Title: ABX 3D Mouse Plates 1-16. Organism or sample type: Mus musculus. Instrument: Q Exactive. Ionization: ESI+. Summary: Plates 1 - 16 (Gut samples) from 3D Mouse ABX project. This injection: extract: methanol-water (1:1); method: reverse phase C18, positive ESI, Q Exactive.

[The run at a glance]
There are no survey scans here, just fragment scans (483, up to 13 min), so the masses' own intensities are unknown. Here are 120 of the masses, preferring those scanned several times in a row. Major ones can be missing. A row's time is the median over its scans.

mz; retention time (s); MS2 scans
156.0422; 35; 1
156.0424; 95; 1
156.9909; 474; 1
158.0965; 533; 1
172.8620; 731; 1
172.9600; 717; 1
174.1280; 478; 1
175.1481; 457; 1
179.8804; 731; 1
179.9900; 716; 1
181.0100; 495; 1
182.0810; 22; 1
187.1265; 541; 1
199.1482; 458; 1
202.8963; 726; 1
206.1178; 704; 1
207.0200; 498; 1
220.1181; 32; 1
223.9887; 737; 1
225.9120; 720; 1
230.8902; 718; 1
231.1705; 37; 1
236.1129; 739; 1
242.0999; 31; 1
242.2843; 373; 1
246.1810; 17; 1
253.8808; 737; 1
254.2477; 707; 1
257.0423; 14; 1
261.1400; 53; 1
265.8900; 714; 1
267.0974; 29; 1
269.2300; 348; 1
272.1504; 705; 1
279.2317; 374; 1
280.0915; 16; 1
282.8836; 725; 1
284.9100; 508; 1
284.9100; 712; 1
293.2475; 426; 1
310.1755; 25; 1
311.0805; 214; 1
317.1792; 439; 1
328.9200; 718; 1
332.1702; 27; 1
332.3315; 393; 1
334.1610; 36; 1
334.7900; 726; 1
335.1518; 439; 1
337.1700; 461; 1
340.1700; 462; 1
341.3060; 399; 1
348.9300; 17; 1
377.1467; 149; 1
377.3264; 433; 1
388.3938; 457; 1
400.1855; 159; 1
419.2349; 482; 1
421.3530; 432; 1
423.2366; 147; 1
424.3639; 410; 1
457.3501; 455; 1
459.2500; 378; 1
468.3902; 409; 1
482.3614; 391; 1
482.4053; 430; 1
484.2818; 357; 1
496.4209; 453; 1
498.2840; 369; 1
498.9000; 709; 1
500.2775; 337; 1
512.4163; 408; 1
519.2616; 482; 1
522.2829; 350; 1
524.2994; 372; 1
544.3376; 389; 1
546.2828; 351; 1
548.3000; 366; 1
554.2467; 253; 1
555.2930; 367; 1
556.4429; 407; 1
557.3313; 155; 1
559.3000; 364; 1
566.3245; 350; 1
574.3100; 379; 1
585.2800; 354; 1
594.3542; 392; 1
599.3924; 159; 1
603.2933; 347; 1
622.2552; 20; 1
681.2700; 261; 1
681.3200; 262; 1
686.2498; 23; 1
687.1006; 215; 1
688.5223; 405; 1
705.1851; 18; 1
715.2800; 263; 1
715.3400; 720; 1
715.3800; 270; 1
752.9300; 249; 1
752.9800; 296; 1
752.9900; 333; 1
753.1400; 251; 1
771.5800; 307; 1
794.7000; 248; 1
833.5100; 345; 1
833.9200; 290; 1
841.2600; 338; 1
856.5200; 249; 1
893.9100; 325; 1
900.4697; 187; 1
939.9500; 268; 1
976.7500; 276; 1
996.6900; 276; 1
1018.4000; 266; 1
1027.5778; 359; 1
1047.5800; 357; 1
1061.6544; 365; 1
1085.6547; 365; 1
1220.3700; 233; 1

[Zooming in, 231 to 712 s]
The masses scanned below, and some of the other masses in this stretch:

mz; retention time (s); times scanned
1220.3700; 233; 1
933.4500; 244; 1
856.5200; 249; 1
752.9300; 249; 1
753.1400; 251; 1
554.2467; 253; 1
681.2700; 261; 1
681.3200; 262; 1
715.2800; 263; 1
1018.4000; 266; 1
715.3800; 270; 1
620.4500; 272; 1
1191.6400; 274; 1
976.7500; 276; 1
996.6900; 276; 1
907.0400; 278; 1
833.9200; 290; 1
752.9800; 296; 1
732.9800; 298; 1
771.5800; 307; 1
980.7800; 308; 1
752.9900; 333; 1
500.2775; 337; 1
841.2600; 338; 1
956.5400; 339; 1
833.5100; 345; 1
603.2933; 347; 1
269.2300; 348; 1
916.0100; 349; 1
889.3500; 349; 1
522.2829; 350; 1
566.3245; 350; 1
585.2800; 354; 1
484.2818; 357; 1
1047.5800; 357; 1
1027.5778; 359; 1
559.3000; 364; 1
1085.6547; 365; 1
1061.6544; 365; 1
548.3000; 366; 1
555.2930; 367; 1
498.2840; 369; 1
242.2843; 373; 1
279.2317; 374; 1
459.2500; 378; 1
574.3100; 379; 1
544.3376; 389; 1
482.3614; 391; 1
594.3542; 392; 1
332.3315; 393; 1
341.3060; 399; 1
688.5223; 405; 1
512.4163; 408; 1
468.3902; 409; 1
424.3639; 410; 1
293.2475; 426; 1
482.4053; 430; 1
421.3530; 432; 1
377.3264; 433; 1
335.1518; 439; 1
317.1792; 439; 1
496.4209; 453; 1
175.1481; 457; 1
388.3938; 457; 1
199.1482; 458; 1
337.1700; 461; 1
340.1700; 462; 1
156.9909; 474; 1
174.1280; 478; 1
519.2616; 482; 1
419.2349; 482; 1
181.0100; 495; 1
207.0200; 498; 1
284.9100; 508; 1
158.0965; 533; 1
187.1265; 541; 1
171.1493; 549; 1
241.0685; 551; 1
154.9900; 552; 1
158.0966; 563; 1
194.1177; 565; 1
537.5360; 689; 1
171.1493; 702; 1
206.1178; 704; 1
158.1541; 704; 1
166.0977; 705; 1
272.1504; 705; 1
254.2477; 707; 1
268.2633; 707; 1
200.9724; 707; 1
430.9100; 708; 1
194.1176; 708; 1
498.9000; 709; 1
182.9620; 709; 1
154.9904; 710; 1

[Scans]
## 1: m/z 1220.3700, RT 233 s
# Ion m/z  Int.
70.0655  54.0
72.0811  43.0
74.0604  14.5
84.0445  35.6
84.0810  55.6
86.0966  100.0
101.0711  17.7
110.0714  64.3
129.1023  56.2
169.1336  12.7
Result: By mass alone: 169.1336 C9H17N2O+, 129.1023 C6H13N2O+, 110.0714 C5H8N3+, 101.0711 C4H9N2O+, 86.0966 C5H12N+, 84.0810 C5H10N+, 84.0445 C4H6NO+, 74.0604 C3H8NO+, 72.0811 C4H10N+, 70.0655 C4H8N+. Commonly read as 110.0714 (histidine immonium), 86.0966 (leucine or isoleucine immonium), 84.0810 (lysine or pipecolate immonium), though other structures fit.

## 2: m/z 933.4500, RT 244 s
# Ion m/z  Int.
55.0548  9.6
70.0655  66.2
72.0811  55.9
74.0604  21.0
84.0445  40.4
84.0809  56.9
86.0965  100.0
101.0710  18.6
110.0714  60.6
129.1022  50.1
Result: By mass alone: 129.1022 C6H13N2O+, 110.0714 C5H8N3+, 101.0710 C4H9N2O+, 86.0965 C5H12N+, 84.0809 C5H10N+, 84.0445 C4H6NO+, 74.0604 C3H8NO+, 72.0811 C4H10N+, 70.0655 C4H8N+, 55.0548 C4H7+. Commonly read as 110.0714 (histidine immonium), 86.0965 (leucine or isoleucine immonium), 84.0809 (lysine or pipecolate immonium), though other structures fit.

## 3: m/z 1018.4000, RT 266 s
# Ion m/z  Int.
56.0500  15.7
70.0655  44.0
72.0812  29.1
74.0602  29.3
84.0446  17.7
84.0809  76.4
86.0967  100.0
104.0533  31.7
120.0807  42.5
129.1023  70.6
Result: By mass alone: 129.1023 C6H13N2O+, 120.0807 C8H10N+, 86.0967 C5H12N+, 84.0809 C5H10N+, 84.0446 C4H6NO+, 74.0602 C3H8NO+, 72.0812 C4H10N+, 70.0655 C4H8N+, 56.0500 C3H6N+. Commonly read as 120.0807 (phenylalanine immonium), 86.0967 (leucine or isoleucine immonium), 84.0809 (lysine or pipecolate immonium), though other structures fit.

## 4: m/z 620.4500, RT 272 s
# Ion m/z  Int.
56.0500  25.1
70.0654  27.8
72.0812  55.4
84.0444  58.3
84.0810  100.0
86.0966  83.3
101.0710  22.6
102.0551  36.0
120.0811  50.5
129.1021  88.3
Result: By mass alone: 129.1021 C6H13N2O+, 120.0811 C8H10N+, 102.0551 C4H8NO2+, 101.0710 C4H9N2O+, 86.0966 C5H12N+, 84.0810 C5H10N+, 84.0444 C4H6NO+, 72.0812 C4H10N+, 70.0654 C4H8N+, 56.0500 C3H6N+. Commonly read as 120.0811 (phenylalanine immonium), 86.0966 (leucine or isoleucine immonium), 84.0810 (lysine or pipecolate immonium), though other structures fit.

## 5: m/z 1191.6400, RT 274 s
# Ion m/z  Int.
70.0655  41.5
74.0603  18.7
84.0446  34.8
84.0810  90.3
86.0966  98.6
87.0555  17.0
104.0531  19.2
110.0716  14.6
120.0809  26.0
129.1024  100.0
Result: By mass alone: 129.1024 C6H13N2O+, 120.0809 C8H10N+, 110.0716 C5H8N3+, 87.0555 C3H7N2O+, 86.0966 C5H12N+, 84.0810 C5H10N+, 84.0446 C4H6NO+, 74.0603 C3H8NO+, 70.0655 C4H8N+. Commonly read as 120.0809 (phenylalanine immonium), 86.0966 (leucine or isoleucine immonium), 84.0810 (lysine or pipecolate immonium), though other structures fit.

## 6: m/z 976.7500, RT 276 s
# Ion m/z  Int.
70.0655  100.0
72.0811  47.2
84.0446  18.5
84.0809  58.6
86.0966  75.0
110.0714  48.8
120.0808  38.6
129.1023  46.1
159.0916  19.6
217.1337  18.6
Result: By mass alone: 159.0916 C10H11N2+, 129.1023 C6H13N2O+, 120.0808 C8H10N+, 110.0714 C5H8N3+, 86.0966 C5H12N+, 84.0809 C5H10N+, 84.0446 C4H6NO+, 72.0811 C4H10N+, 70.0655 C4H8N+. Commonly read as 159.0916 (tryptophan immonium), 120.0808 (phenylalanine immonium), 110.0714 (histidine immonium), though other structures fit.

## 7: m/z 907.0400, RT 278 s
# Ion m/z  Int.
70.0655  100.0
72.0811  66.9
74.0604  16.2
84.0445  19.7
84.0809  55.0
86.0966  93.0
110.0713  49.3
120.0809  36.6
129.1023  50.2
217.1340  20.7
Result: By mass alone: 129.1023 C6H13N2O+, 120.0809 C8H10N+, 110.0713 C5H8N3+, 86.0966 C5H12N+, 84.0809 C5H10N+, 84.0445 C4H6NO+, 74.0604 C3H8NO+, 72.0811 C4H10N+, 70.0655 C4H8N+. Commonly read as 120.0809 (phenylalanine immonium), 110.0713 (histidine immonium), 86.0966 (leucine or isoleucine immonium), though other structures fit.

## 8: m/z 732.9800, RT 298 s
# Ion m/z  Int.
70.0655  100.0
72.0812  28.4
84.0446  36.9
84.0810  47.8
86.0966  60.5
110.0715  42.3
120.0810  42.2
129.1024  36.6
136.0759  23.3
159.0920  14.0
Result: By mass alone: 159.0920 C10H11N2+, 136.0759 C8H10NO+, 129.1024 C6H13N2O+, 120.0810 C8H10N+, 110.0715 C5H8N3+, 86.0966 C5H12N+, 84.0810 C5H10N+, 84.0446 C4H6NO+, 72.0812 C4H10N+, 70.0655 C4H8N+. Commonly read as 136.0759 (tyrosine immonium), 120.0810 (phenylalanine immonium), 110.0715 (histidine immonium), though other structures fit.

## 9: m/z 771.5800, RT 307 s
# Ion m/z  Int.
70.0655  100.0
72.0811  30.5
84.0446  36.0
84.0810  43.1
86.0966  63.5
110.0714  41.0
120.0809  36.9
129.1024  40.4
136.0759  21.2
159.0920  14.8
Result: By mass alone: 159.0920 C10H11N2+, 136.0759 C8H10NO+, 129.1024 C6H13N2O+, 120.0809 C8H10N+, 110.0714 C5H8N3+, 86.0966 C5H12N+, 84.0810 C5H10N+, 84.0446 C4H6NO+, 72.0811 C4H10N+, 70.0655 C4H8N+. Commonly read as 136.0759 (tyrosine immonium), 120.0809 (phenylalanine immonium), 110.0714 (histidine immonium), though other structures fit.

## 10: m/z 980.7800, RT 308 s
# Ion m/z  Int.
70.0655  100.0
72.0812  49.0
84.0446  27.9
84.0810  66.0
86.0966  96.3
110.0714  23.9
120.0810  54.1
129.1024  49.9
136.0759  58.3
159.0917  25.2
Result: By mass alone: 159.0917 C10H11N2+, 136.0759 C8H10NO+, 129.1024 C6H13N2O+, 120.0810 C8H10N+, 110.0714 C5H8N3+, 86.0966 C5H12N+, 84.0810 C5H10N+, 84.0446 C4H6NO+, 72.0812 C4H10N+, 70.0655 C4H8N+. Commonly read as 159.0917 (tryptophan immonium), 136.0759 (tyrosine immonium), 120.0810 (phenylalanine immonium), though other structures fit.

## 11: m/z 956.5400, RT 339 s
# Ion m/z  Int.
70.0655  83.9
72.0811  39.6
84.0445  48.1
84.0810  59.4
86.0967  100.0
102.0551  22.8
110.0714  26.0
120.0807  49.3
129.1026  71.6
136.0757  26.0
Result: By mass alone: 136.0757 C8H10NO+, 129.1026 C6H13N2O+, 120.0807 C8H10N+, 110.0714 C5H8N3+, 102.0551 C4H8NO2+, 86.0967 C5H12N+, 84.0810 C5H10N+, 84.0445 C4H6NO+, 72.0811 C4H10N+, 70.0655 C4H8N+. Commonly read as 136.0757 (tyrosine immonium), 120.0807 (phenylalanine immonium), 110.0714 (histidine immonium), though other structures fit.

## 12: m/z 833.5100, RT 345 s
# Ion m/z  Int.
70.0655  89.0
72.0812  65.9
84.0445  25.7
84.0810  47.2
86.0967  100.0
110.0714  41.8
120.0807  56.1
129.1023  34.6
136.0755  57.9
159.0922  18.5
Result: By mass alone: 159.0922 C10H11N2+, 129.1023 C6H13N2O+, 120.0807 C8H10N+, 110.0714 C5H8N3+, 86.0967 C5H12N+, 84.0810 C5H10N+, 84.0445 C4H6NO+, 72.0812 C4H10N+, 70.0655 C4H8N+. Commonly read as 159.0922 (tryptophan immonium), 120.0807 (phenylalanine immonium), 110.0714 (histidine immonium), though other structures fit.

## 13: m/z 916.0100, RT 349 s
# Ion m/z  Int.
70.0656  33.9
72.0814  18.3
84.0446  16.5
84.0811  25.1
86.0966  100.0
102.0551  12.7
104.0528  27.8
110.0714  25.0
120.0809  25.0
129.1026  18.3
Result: By mass alone: 129.1026 C6H13N2O+, 120.0809 C8H10N+, 110.0714 C5H8N3+, 102.0551 C4H8NO2+, 86.0966 C5H12N+, 84.0811 C5H10N+, 84.0446 C4H6NO+, 72.0814 C4H10N+, 70.0656 C4H8N+. Commonly read as 120.0809 (phenylalanine immonium), 110.0714 (histidine immonium), 86.0966 (leucine or isoleucine immonium), though other structures fit.

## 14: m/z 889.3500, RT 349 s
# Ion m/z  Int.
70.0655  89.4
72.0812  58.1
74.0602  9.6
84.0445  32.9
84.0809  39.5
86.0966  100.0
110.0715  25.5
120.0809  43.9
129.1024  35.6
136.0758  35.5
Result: By mass alone: 136.0758 C8H10NO+, 129.1024 C6H13N2O+, 120.0809 C8H10N+, 110.0715 C5H8N3+, 86.0966 C5H12N+, 84.0809 C5H10N+, 84.0445 C4H6NO+, 74.0602 C3H8NO+, 72.0812 C4H10N+, 70.0655 C4H8N+. Commonly read as 136.0758 (tyrosine immonium), 120.0809 (phenylalanine immonium), 110.0715 (histidine immonium), though other structures fit.

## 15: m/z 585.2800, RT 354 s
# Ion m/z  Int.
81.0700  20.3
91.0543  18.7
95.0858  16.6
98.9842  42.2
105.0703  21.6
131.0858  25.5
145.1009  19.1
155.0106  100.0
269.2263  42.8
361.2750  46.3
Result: A weak lead: LPI 20:4, C29H49O12P, [M+H-2H2O]+.
Peak assignments:
361.2750 = C23H37O3+
269.2263 = C20H29+
155.0106 = C3H8O5P+
145.1009 = C11H13+
131.0858 = C10H11+
105.0703 = C8H9+
98.9842 = H4O4P+
95.0858 = C7H11+
91.0543 = C7H7+
81.0700 = C6H9+

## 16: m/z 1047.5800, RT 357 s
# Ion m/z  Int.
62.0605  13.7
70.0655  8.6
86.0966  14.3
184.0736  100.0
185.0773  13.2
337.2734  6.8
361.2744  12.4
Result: By mass alone: 86.0966 C5H12N+, 70.0655 C4H8N+, 62.0605 C2H8NO+.

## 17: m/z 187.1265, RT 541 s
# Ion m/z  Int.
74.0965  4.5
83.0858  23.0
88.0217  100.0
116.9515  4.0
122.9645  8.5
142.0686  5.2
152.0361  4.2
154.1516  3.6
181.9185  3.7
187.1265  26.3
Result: [M+H]+ of C9H18N2S; best candidate, uncertain: 3-cyclohexyl-1,1-dimethylthiourea, CN(C)C(=S)NC1CCCCC1.
Peak assignments:
187.1265 = C9H19N2S+ precursor
142.0686 = C7H12NS+ loss of C2H7N
88.0217 = C3H6NS+ loss of C6H13N
83.0858 = C6H11+
74.0965 = C4H12N+
Candidates for C9H18N2S [M+H]+, with the chance of each:
0.61 3-cyclohexyl-1,1-dimethylthiourea, CN(C)C(=S)NC1CCCCC1
0.39 none of these

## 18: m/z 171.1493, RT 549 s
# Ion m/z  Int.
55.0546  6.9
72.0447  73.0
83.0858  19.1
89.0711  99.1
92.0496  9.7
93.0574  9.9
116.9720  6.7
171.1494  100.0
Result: [M+H]+ of C9H18N2O; best candidate, uncertain: 3-Cyclohexyl-1,1-dimethylurea, CN(C)C(=O)NC1CCCCC1.
Peak assignments:
171.1494 = C9H19N2O+ precursor
92.0496 = C6H6N+
89.0711 = C3H9N2O+ loss of C6H10
83.0858 = C6H11+ loss of C3H8N2O
72.0447 = C3H6NO+ loss of C6H13N
55.0546 = C4H7+
Candidates for C9H18N2O [M+H]+, with the chance of each:
0.58 3-Cyclohexyl-1,1-dimethylurea, CN(C)C(=O)NC1CCCCC1
0.42 none of these

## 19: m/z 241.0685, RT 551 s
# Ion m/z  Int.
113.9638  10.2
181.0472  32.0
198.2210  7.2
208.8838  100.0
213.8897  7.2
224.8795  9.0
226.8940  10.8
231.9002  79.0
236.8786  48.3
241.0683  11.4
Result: Ion formula C9H14NaO6+; adduct and structure open. Much of the strong signal is not assigned to this ion.

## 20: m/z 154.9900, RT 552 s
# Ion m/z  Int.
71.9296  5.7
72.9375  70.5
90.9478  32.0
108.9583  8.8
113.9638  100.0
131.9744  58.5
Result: Likely inorganic or metal-containing ion.

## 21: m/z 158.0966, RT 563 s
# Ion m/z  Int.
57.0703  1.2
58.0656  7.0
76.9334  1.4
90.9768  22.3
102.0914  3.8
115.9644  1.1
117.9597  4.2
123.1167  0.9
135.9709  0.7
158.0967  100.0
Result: Unknown.

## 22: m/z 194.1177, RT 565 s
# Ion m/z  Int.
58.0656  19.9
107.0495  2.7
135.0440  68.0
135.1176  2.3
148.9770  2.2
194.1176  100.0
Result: [M]+ of C11H16NO2; best candidate, uncertain: (4-carboxyphenyl)methyl-trimethylazanium, C[N+](C)(C)Cc1ccc(C(=O)O)cc1.
Peak assignments:
194.1176 = C11H16NO2+ precursor
135.0440 = C8H7O2+ loss of C3H9N
58.0656 = C3H8N+
Candidates for C11H16NO2 [M]+, with the chance of each:
0.57 (4-carboxyphenyl)methyl-trimethylazanium, C[N+](C)(C)Cc1ccc(C(=O)O)cc1
0.06 (3-carboxyphenyl)methyl-trimethylazanium, C[N+](C)(C)Cc1cccc(C(=O)O)c1
0.37 none of these

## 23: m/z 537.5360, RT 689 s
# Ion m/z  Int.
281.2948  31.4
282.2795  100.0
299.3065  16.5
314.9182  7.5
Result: [M+H]+ of C34H68N2O2; a weak lead is N-[2-(hexadecanoylamino)ethyl]hexadecanamide, CCCCCCCCCCCCCCCC(=O)NCCNC(=O)CCCCCCCCCCCCCCC or something close to it. Class: Fatty Acyls.
Peak assignments:
299.3065 = C18H39N2O+
282.2795 = C18H36NO+
281.2948 = C18H37N2+

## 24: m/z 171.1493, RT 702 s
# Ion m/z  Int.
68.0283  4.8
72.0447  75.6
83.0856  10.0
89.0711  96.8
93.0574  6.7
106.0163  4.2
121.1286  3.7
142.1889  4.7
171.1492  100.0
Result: C9H19N2O+; most likely C9H18N2O as [M+H]+. No structure assigned.
Peak assignments:
171.1492 = C9H19N2O+ precursor
89.0711 = C3H9N2O+ loss of C6H10
83.0856 = C6H11+ loss of C3H8N2O
72.0447 = C3H6NO+ loss of C6H13N
Candidates for C9H18N2O [M+H]+, with the chance of each:
0.28 3-Cyclohexyl-1,1-dimethylurea, CN(C)C(=O)NC1CCCCC1
0.72 none of these

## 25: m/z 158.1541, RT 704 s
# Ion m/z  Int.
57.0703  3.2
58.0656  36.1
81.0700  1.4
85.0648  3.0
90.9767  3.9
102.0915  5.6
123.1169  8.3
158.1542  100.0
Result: [M+H]+ of C9H19NO, probably 2,2,6,6-Tetramethyl-4-piperidinol, CC1(C)CC(O)CC(C)(C)N1.
Peak assignments:
158.1542 = C9H20NO+ precursor
123.1169 = C9H15+ loss of H2O + NH3
102.0915 = C5H12NO+ loss of C4H8
85.0648 = C5H9O+ loss of C4H11N
81.0700 = C6H9+
58.0656 = C3H8N+
57.0703 = C4H9+
Candidates for C9H19NO [M+H]+, with the chance of each:
0.77 2,2,6,6-Tetramethyl-4-piperidinol, CC1(C)CC(O)CC(C)(C)N1
0.23 none of these

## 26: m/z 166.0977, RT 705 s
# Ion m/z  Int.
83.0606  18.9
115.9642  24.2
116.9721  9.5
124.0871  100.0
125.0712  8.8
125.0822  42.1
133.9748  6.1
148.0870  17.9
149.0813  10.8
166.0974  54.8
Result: C8H12N3O+; most likely C8H11N3O as [M+H]+. No structure assigned.
Peak assignments:
166.0974 = C8H12N3O+ precursor
148.0870 = C8H10N3+ loss of H2O
125.0712 = C6H9N2O+ loss of C2H3N
124.0871 = C6H10N3+ loss of C2H2O
83.0606 = C4H7N2+ loss of C4H5NO
Candidates for C8H11N3O [M+H]+, with the chance of each:
0.09 N-(2,5-dimethylpyrimidin-4-yl)acetamide, CC(=O)Nc1nc(C)ncc1C (in silico)
0.04 CC(=O)Nc1cnc(C)nc1C (in silico)
0.04 CC(=O)Nc1nc(C)cnc1C (in silico)
0.83 none of these

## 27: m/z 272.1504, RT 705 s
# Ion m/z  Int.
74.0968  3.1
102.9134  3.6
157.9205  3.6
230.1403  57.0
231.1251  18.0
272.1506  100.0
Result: Best ion formula, uncertain: C14H18N5O+. This scan alone may not settle the call.
Peak assignments:
272.1506 = C14H18N5O+ precursor
231.1251 = C12H15N4O+ loss of C2H3N
230.1403 = C12H16N5+ loss of C2H2O
74.0968 = C4H12N+

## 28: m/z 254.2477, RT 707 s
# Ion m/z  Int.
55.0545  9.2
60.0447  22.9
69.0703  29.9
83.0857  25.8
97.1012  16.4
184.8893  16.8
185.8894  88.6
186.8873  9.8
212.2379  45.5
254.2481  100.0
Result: Ion formula C16H32NO+; adduct and structure open.
Peak assignments:
254.2481 = C16H32NO+ precursor
212.2379 = C14H30N+ loss of C2H2O
97.1012 = C7H13+
83.0857 = C6H11+
69.0703 = C5H9+
60.0447 = C2H6NO+
55.0545 = C4H7+
Candidates, with the chance of each:
0.17 N-[(Z)-tetradec-9-enyl]acetamide, CCCCC=CCCCCCCCCNC(C)=O as [M+H]+
0.11 N-(3-hydroxytetradecan-2-yl)acetamide, CCCCCCCCCCCC(O)C(C)NC(C)=O as [M+H-H2O]+
0.72 none of these

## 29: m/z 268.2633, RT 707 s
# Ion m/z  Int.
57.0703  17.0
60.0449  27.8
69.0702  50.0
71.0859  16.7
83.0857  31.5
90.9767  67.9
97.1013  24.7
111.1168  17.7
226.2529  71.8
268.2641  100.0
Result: Best ion formula, uncertain: C17H34NO+.
Peak assignments:
268.2641 = C17H34NO+ precursor
226.2529 = C15H32N+ loss of C2H2O
111.1168 = C8H15+
97.1013 = C7H13+
83.0857 = C6H11+
71.0859 = C5H11+
69.0702 = C5H9+
60.0449 = C2H6NO+
57.0703 = C4H9+
Candidates for C17H33NO [M+H]+, with the chance of each:
0.37 N-[(E)-pentadec-2-enyl]acetamide, CCCCCCCCCCCCC=CCNC(C)=O
0.63 none of these

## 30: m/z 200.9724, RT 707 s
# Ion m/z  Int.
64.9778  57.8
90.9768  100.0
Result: Likely inorganic or metal-containing ion. This scan alone may not settle the call.

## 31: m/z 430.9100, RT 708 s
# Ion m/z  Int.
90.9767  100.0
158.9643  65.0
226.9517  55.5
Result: Likely salt cluster ion.

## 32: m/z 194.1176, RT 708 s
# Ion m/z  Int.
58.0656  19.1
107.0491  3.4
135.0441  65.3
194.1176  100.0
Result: [M]+ of C11H16NO2; best candidate, uncertain: (4-carboxyphenyl)methyl-trimethylazanium, C[N+](C)(C)Cc1ccc(C(=O)O)cc1.
Peak assignments:
194.1176 = C11H16NO2+ precursor
135.0441 = C8H7O2+ loss of C3H9N
107.0491 = C7H7O+ loss of C4H9NO
58.0656 = C3H8N+
Candidates for C11H16NO2 [M]+, with the chance of each:
0.58 (4-carboxyphenyl)methyl-trimethylazanium, C[N+](C)(C)Cc1ccc(C(=O)O)cc1
0.06 (3-carboxyphenyl)methyl-trimethylazanium, C[N+](C)(C)Cc1cccc(C(=O)O)c1
0.36 none of these

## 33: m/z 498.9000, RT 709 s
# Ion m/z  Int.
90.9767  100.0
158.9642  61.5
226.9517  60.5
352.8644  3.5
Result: Likely salt cluster ion.

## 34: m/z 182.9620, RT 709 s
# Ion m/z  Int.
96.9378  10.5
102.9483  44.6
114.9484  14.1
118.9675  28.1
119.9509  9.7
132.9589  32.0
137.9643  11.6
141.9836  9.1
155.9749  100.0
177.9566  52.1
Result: Likely inorganic or metal-containing ion.

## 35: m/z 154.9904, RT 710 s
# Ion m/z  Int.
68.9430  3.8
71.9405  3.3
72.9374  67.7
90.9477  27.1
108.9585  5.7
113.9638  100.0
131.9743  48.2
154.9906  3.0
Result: Likely inorganic or metal-containing ion.

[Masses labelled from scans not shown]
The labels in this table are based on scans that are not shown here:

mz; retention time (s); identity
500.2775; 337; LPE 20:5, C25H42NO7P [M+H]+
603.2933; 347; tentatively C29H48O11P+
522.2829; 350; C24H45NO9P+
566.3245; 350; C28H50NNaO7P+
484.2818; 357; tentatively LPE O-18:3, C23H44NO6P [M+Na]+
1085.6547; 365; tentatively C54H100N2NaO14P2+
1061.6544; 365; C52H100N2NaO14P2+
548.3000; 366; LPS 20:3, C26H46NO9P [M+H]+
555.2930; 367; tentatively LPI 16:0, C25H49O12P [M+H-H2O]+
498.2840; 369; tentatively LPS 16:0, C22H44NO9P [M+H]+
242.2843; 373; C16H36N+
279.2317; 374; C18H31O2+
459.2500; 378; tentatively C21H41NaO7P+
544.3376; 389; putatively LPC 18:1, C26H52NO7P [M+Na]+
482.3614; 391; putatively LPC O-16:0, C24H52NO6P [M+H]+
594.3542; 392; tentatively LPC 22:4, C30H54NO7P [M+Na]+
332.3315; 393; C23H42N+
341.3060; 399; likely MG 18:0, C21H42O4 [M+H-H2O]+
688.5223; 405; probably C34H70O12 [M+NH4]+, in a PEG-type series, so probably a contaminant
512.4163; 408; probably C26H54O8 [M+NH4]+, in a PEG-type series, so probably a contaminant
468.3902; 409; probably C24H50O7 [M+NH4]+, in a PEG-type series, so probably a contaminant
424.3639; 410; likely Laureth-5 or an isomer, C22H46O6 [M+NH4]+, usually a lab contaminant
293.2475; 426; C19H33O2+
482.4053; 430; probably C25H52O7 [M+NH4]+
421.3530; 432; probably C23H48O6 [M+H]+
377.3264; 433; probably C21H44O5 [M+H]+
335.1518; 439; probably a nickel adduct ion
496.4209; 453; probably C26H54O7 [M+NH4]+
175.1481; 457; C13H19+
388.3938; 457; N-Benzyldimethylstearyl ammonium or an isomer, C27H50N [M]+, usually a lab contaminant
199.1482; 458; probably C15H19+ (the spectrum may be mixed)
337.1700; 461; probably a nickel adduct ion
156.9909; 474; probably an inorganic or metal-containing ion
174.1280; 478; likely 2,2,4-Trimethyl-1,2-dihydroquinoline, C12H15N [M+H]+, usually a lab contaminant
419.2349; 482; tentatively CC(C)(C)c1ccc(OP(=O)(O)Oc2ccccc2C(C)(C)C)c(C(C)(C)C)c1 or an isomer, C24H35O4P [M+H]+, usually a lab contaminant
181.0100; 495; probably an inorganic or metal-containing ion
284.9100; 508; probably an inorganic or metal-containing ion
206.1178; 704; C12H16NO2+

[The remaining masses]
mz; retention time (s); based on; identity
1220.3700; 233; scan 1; no label
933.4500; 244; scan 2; no label
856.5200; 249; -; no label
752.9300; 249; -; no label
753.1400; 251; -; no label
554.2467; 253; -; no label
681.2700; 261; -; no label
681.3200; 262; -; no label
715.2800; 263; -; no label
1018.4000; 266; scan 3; no label
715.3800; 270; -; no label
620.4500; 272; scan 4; no label
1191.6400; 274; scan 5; no label
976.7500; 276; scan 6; no label
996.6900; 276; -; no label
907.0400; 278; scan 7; no label
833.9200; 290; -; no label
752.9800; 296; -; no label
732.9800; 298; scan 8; no label
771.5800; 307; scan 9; no label
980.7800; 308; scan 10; no label
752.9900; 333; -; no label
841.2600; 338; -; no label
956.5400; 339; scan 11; no label
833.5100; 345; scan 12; no label
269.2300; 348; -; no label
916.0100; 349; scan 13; no label
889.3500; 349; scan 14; no label
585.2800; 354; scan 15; tentatively LPI 20:4, C29H49O12P [M+H-2H2O]+
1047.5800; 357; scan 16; no label
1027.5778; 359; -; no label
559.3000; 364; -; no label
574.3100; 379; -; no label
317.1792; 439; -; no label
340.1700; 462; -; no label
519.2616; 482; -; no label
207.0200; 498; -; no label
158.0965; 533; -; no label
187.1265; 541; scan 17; tentatively 3-cyclohexyl-1,1-dimethylthiourea, C9H18N2S [M+H]+
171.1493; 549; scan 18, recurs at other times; tentatively 3-Cyclohexyl-1,1-dimethylurea, C9H18N2O [M+H]+ (perhaps background, or a peak's tail)
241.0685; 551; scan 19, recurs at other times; probably C9H14NaO6+ (the spectrum may be mixed) (perhaps background, or a peak's tail)
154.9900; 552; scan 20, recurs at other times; probably an inorganic or metal-containing ion (perhaps background, or a peak's tail)
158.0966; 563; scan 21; no label
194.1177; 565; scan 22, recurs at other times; tentatively (4-carboxyphenyl)methyl-trimethylazanium, C11H16NO2 [M]+, usually a lab contaminant (perhaps background, or a peak's tail)
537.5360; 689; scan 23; tentatively N-[2-(hexadecanoylamino)ethyl]hexadecanamide or an isomer, C34H68N2O2 [M+H]+, usually a lab contaminant
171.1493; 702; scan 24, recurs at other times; probably C9H18N2O [M+H]+ (perhaps background, or a peak's tail)
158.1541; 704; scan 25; likely 2,2,6,6-Tetramethyl-4-piperidinol, C9H19NO [M+H]+, usually a lab contaminant
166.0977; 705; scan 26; probably C8H11N3O [M+H]+
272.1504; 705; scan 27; tentatively C14H18N5O+
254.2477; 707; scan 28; C16H32NO+
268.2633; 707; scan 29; tentatively C17H34NO+
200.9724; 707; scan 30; probably an inorganic or metal-containing ion
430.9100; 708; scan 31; probably a salt cluster ion
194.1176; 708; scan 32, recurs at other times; tentatively (4-carboxyphenyl)methyl-trimethylazanium, C11H16NO2 [M]+, usually a lab contaminant (perhaps background, or a peak's tail)
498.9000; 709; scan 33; probably a salt cluster ion
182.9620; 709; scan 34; probably an inorganic or metal-containing ion
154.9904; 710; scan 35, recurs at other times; probably an inorganic or metal-containing ion (perhaps background, or a peak's tail)